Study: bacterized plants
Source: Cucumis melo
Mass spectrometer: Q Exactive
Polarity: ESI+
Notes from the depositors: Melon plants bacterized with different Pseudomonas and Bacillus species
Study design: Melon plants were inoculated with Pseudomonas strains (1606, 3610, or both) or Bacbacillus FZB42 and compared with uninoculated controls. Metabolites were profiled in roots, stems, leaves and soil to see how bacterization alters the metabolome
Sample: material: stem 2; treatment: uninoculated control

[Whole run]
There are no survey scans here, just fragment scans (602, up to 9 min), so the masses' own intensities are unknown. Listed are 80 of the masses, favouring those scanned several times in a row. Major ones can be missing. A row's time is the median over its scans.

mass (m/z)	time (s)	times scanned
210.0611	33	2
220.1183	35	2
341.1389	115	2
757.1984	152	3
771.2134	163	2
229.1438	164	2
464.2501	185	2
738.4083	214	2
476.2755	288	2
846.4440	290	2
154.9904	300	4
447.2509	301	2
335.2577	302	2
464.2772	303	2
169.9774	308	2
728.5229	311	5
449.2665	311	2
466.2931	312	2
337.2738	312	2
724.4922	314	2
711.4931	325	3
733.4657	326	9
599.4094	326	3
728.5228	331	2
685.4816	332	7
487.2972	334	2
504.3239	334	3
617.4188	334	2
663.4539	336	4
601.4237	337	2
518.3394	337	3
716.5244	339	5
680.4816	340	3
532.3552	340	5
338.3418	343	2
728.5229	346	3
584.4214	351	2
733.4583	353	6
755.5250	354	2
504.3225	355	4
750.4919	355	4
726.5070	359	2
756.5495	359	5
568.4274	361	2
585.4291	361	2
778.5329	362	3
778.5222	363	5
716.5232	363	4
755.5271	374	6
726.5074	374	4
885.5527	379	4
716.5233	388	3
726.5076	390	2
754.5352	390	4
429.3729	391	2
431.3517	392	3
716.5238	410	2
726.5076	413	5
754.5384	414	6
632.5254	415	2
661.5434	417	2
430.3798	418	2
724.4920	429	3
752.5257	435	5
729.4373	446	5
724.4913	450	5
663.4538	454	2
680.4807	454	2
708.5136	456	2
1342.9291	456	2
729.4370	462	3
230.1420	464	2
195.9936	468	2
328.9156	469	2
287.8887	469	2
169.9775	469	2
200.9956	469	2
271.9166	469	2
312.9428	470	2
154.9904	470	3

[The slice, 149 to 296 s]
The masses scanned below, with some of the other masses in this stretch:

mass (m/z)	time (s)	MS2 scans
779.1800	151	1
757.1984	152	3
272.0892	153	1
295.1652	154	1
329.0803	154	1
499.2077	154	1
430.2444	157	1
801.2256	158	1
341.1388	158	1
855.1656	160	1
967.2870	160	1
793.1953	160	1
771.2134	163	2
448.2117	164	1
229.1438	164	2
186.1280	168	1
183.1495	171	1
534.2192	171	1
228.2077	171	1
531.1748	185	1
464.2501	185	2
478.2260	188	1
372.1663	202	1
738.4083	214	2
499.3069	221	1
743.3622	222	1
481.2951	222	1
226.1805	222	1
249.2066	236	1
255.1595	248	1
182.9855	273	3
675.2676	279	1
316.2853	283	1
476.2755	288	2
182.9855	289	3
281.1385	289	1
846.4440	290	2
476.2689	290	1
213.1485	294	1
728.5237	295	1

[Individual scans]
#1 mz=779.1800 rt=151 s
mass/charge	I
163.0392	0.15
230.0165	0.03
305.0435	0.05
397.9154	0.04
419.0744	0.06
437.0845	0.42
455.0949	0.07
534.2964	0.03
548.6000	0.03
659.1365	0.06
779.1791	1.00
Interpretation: Fragments: 455.0949 C21H20NaO10+, 437.0845 C21H18NaO9+, 419.0744 C21H16NaO8+, 163.0392 C9H7O3+. Tentatively Isovitexin 7-O-(6'''-caffeoyl)-glucopyranoside, O=C(C=Cc1ccc(O)c(O)c1)OCC1OC(Oc2cc3oc(-c4ccc(O)cc4)cc(=O)c3c(O)c2C2OC(CO)C(O)C(O)C2O)C(O)C(O)C1O or a related isomer (C36H36O18, [M+Na]+). (p = 0.53). Likely class: Flavonoids.
Candidates for C36H36O18 [M+Na]+, with the chance of each: Isovitexin 7-O-(6'''-caffeoyl)-glucopyranoside, O=C(C=Cc1ccc(O)c(O)c1)OCC1OC(Oc2cc3oc(-c4ccc(O)cc4)cc(=O)c3c(O)c2C2OC(CO)C(O)C(O)C2O)C(O)C(O)C1O: 13% | O=C(C=Cc1ccc(O)c(O)c1)OCC1OC(OC2C(c3c(O)cc4oc(-c5ccc(O)cc5)cc(=O)c4c3O)OC(CO)C(O)C2O)C(O)C(O)C1O: 6% | none of these: 81%

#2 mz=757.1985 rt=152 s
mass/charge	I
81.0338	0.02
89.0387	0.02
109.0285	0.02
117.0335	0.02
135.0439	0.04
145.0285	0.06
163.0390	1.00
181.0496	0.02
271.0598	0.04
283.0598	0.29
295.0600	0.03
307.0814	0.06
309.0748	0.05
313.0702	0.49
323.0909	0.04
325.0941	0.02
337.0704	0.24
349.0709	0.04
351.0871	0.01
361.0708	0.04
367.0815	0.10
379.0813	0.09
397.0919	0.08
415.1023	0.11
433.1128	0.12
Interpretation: Appears at about the same time as scan 1, and together they fit one molecule, C36H36O18, as [M+Na]+ there and [M+H]+ here. Without that clue: Fragments: 337.0704 C19H13O6+, 313.0702 C17H13O6+, 283.0598 C16H11O5+, 163.0390 C9H7O3+. Tentatively O=C(C=Cc1ccc(O)c(O)c1)OCC1OC(OC2C(c3c(O)cc4oc(-c5ccc(O)cc5)cc(=O)c4c3O)OC(CO)C(O)C2O)C(O)C(O)C1O or a related isomer (C36H36O18, [M+H]+). (p = 0.53). Likely class: Flavonoids.
Candidates for C36H36O18 [M+H]+, with the chance of each: O=C(C=Cc1ccc(O)c(O)c1)OCC1OC(OC2C(c3c(O)cc4oc(-c5ccc(O)cc5)cc(=O)c4c3O)OC(CO)C(O)C2O)C(O)C(O)C1O: 23% | Isovitexin 7-O-(6'''-caffeoyl)-glucopyranoside, O=C(C=Cc1ccc(O)c(O)c1)OCC1OC(Oc2cc3oc(-c4ccc(O)cc4)cc(=O)c3c(O)c2C2OC(CO)C(O)C(O)C2O)C(O)C(O)C1O: 8% | none of these: 69%

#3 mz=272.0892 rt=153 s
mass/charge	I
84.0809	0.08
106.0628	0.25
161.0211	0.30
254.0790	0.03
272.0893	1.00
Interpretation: Assigned ions: 161.0211 C7H6NaO3+, 106.0628 C5H9NNa+. C13H15NNaO4+; most likely C13H15NO4 as [M+Na]+. No structure assigned. (p = 0.78).
Candidates for C13H15NO4 [M+Na]+, with the chance of each: 1-(3-hydroxybenzoyl)piperidine-2-carboxylic acid, O=C(O)C1CCCCN1C(=O)c1cccc(O)c1: 17% | none of these: 83%

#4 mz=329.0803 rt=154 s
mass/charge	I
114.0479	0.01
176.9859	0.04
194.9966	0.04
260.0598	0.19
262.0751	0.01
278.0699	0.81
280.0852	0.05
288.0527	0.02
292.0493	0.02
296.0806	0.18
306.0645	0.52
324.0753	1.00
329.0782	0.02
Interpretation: Reads as metal adduct ion. (p = 0.52)

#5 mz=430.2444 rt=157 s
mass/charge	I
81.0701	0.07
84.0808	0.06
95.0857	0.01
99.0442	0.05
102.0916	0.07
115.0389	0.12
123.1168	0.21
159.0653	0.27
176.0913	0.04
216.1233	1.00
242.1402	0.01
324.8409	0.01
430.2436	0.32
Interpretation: Fragments: 216.1233 C10H18NO4+, 159.0653 C7H11O4+, 123.1168 C9H15+, 115.0389 C5H7O3+, 102.0916 C5H12NO+, 81.0701 C6H9+. Likely COC(=O)CCC(=O)OCCN1C(C)(C)CC(OC(=O)CCC(=O)OC)CC1(C)C (C21H35NO8, [M+H]+). (p = 0.78). Likely class: Carboxylic acids and derivatives.
Candidates for C21H35NO8 [M+H]+, with the chance of each: COC(=O)CCC(=O)OCCN1C(C)(C)CC(OC(=O)CCC(=O)OC)CC1(C)C: 78% | none of these: 22%

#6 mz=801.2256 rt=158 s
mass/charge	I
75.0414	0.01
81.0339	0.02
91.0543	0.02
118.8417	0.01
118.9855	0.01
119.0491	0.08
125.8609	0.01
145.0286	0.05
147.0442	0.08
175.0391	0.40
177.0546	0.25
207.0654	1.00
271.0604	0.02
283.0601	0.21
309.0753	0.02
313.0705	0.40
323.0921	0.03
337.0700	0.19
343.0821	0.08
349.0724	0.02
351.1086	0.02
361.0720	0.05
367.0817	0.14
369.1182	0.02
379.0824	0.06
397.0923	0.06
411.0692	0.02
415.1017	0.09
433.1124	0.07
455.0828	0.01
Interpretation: Fragments: 313.0705 C17H13O6+, 207.0654 C11H11O4+, 177.0546 C10H9O3+, 175.0391 C10H7O3+. Tentatively 6'''-O-Sinapoylsaponarin, COc1cc(C=CC(=O)OCC2OC(Oc3cc4oc(-c5ccc(O)cc5)cc(=O)c4c(O)c3C3OC(CO)C(O)C(O)C3O)C(O)C(O)C2O)cc(OC)c1O or a related isomer (C38H40O19, [M+H]+). (p = 0.52). Likely class: Flavonoids.
Candidates for C38H40O19 [M+H]+, with the chance of each: 6'''-O-Sinapoylsaponarin, COc1cc(C=CC(=O)OCC2OC(Oc3cc4oc(-c5ccc(O)cc5)cc(=O)c4c(O)c3C3OC(CO)C(O)C(O)C3O)C(O)C(O)C2O)cc(OC)c1O: 15% | 2''-O-(6-sinapoylglucosyl)isovitexin, COc1cc(C=CC(=O)OCC2OC(OC3C(c4c(O)cc5oc(-c6ccc(O)cc6)cc(=O)c5c4O)OC(CO)C(O)C3O)C(O)C(O)C2O)cc(OC)c1O: 9% | none of these: 76%

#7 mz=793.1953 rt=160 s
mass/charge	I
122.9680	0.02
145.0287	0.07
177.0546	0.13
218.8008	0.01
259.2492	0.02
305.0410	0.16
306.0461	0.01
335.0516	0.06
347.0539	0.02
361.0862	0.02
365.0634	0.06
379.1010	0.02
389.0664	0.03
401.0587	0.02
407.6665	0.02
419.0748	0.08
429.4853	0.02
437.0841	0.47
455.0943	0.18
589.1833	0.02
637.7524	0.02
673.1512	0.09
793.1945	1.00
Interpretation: Fragments: 673.1512 C33H30NaO14+, 455.0943 C21H20NaO10+, 437.0841 C21H18NaO9+, 305.0410 C16H10NaO5+, 177.0546 C10H9O3+, 145.0287 C9H5O2+. C37H38NaO18+; most likely C37H38O18 as [M+Na]+. No structure assigned. (p = 0.99). Likely class: Flavonoids.
Candidates for C37H38O18 [M+Na]+, with the chance of each: 2''-O-(6-feruloylglucosyl)isovitexin, COc1cc(C=CC(=O)OCC2OC(OC3C(c4c(O)cc5oc(-c6ccc(O)cc6)cc(=O)c5c4O)OC(CO)C(O)C3O)C(O)C(O)C2O)ccc1O: 27% | 6'''-Feruloylsaponarin, COc1cc(C=CC(=O)OCC2OC(Oc3cc4oc(-c5ccc(O)cc5)cc(=O)c4c(O)c3C3OC(CO)C(O)C(O)C3O)C(O)C(O)C2O)ccc1O: 12% | none of these: 61%

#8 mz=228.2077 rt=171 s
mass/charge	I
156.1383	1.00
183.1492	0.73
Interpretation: Best ion formula, uncertain: C12H26N3O+. (p = 0.85)

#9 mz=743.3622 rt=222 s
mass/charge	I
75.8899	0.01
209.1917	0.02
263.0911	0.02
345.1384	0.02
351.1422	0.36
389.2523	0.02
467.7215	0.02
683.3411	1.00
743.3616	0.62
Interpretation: [M+Na]+ of C38H56O13; probably Cucurbitacin B 2-O-beta-D-glucoside, CC(=O)OC(C)(C)C=CC(=O)C(C)(O)C1C(O)CC2(C)C3CC=C4C(CC(OC5OC(CO)C(O)C(O)C5O)C(=O)C4(C)C)C3(C)C(=O)CC12C or a near isomer. (p = 0.77). Likely class: Steroids and steroid derivatives.
Candidates for C38H56O13 [M+Na]+, with the chance of each: Cucurbitacin B 2-O-beta-D-glucoside, CC(=O)OC(C)(C)C=CC(=O)C(C)(O)C1C(O)CC2(C)C3CC=C4C(CC(OC5OC(CO)C(O)C(O)C5O)C(=O)C4(C)C)C3(C)C(=O)CC12C: 18% | CC(=O)OC1CC2(C)C3CC=C4C(CC(OC5OC(CO)C(O)C(O)C5O)C(=O)C4(C)C)C3(C)C(=O)CC2(C)C1C(C)(O)C(=O)C=CC(C)(C)O (in silico): 4% | CC(=O)OC(C)(C)C=CC(=O)C(C)(O)C1C(OC2OC(CO)C(O)C(O)C2O)CC2(C)C3CC=C4C(CC(O)C(=O)C4(C)C)C3(C)C(=O)CC12C: 3% | none of these: 75%

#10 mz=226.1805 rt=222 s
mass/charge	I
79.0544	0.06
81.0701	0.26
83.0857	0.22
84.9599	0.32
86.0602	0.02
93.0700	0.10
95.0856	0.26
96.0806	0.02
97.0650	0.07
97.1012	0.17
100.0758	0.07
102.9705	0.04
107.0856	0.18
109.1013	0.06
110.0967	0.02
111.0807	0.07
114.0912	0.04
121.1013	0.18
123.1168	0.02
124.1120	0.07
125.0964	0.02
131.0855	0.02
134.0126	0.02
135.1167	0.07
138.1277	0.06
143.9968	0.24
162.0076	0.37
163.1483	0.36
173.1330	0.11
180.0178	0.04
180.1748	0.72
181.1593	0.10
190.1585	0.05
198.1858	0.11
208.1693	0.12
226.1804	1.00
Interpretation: Fragments: 180.1748 C12H22N+, 163.1483 C12H19+. Best ion formula, uncertain: C13H24NO2+. (p = 0.80)

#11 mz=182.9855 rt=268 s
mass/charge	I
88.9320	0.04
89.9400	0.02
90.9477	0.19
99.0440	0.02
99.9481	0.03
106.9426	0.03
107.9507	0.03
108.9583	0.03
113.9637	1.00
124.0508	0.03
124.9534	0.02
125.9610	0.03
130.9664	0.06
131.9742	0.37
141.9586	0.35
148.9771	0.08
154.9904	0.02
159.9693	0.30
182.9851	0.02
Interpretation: Reads as inorganic or metal-containing ion. (p = 0.80)

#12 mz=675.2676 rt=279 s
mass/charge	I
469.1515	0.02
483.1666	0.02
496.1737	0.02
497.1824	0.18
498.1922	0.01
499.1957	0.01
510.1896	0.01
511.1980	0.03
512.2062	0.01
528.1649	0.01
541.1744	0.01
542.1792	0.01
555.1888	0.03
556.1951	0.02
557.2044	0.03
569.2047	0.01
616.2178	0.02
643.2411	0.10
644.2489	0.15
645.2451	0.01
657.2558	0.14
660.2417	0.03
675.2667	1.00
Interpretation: Tentative formulas, best first: C35H39N4O10+ 0.15. Precursor loses H2O to 657.2558, CH4O to 643.2411.

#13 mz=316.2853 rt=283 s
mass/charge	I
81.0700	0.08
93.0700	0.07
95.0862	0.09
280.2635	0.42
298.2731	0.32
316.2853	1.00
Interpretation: Fragment formulas: 298.2731 C18H36NO2+, 280.2635 C18H34NO+, 95.0862 C7H11+, 93.0700 C7H9+, 81.0700 C6H9+. C18H38NO3+; most likely C18H37NO3 as [M+H]+. No structure assigned. (p = 0.89).
Candidates for C18H37NO3 [M+H]+, with the chance of each: Prosopine, CC(O)CCCCCCCCCCC1CCC(O)C(CO)N1: 11% | 2-(hydroxymethyl)-5-tridecylpyrrolidine-3,4-diol, CCCCCCCCCCCCCC1NC(CO)C(O)C1O: 3% | none of these: 86%

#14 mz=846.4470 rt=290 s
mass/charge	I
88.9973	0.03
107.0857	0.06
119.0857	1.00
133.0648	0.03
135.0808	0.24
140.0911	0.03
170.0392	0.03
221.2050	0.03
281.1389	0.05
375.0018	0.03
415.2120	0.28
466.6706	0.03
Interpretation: Small ions: 135.0808 C9H11O+, 119.0857 C9H11+, 107.0857 C8H11+.

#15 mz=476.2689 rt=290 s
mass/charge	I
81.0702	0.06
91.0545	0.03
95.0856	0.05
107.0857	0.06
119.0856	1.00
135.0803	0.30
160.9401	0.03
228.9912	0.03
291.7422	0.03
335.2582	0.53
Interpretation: Tentative formulas, best first: C23H42NO7S+ 0.70. Under C23H42NO7S+: peaks explained: 335.2582 C21H35O3+, 119.0856 C9H11+.

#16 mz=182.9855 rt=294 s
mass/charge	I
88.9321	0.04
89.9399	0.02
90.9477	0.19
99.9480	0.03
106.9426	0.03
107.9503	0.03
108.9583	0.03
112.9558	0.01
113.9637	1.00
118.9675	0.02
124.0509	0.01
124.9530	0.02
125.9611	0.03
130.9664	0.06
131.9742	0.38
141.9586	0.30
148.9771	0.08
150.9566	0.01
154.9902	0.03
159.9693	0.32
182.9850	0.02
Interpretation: Reads as inorganic or metal-containing ion. (p = 0.80)

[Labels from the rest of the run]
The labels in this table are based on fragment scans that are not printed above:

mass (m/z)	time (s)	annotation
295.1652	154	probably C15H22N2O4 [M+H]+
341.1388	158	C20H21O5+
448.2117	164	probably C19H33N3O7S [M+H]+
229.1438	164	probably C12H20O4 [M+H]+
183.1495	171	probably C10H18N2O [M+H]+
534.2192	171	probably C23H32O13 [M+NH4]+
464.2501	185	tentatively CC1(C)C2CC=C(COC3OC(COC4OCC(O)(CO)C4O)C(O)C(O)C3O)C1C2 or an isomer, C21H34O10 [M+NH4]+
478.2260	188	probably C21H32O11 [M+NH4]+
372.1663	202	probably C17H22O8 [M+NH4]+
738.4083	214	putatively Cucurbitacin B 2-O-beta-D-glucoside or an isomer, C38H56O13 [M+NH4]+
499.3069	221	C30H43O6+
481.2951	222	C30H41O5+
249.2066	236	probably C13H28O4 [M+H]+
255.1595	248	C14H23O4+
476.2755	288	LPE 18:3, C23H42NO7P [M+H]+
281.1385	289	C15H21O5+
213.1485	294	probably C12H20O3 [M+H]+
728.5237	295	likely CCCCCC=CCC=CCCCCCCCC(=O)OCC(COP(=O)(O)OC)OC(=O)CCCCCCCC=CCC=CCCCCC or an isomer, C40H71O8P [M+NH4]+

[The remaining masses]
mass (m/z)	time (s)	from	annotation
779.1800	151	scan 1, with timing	tentatively Isovitexin 7-O-(6'''-caffeoyl)-glucopyranoside or an isomer, C36H36O18 [M+Na]+, though it may just be [M+Na]+ of the molecule that gives 757.1984 (C36H36O18)
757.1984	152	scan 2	tentatively O=C(C=Cc1ccc(O)c(O)c1)OCC1OC(OC2C(c3c(O)cc4oc(-c5ccc(O)cc5)cc(=O)c4c3O)OC(CO)C(O)C2O)C(O)C(O)C1O or an isomer, C36H36O18 [M+H]+
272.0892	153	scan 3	probably C13H15NO4 [M+Na]+
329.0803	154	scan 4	probably a metal adduct ion
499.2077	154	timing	probably [2M+H]+ of the molecule that gives 272.0892 (C13H15NO4)
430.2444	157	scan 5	likely COC(=O)CCC(=O)OCCN1C(C)(C)CC(OC(=O)CCC(=O)OC)CC1(C)C, C21H35NO8 [M+H]+, usually a lab contaminant
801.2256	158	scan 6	tentatively 6'''-O-Sinapoylsaponarin or an isomer, C38H40O19 [M+H]+
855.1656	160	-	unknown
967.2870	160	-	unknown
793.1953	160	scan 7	probably C37H38O18 [M+Na]+
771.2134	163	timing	probably [M+H]+ of the molecule that gives 793.1953 (C37H38O18)
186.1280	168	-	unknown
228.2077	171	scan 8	tentatively C12H26N3O+
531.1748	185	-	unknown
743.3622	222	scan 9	likely Cucurbitacin B 2-O-beta-D-glucoside or an isomer, C38H56O13 [M+Na]+
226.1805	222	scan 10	tentatively C13H24NO2+
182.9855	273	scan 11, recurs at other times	probably an inorganic or metal-containing ion (perhaps background, or a peak's tail)
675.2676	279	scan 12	unknown
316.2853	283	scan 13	probably C18H37NO3 [M+H]+
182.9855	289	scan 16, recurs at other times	probably an inorganic or metal-containing ion (perhaps background, or a peak's tail)
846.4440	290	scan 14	unknown
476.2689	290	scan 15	unknown

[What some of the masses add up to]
- At 153 s, 2 masses probably come from one molecule, C13H15NO4: 272.0892 [M+Na]+ and 499.2077 [2M+H]+.
- At 160 s, 2 masses probably come from one molecule, C37H38O18: 793.1953 [M+Na]+ and 771.2134 [M+H]+.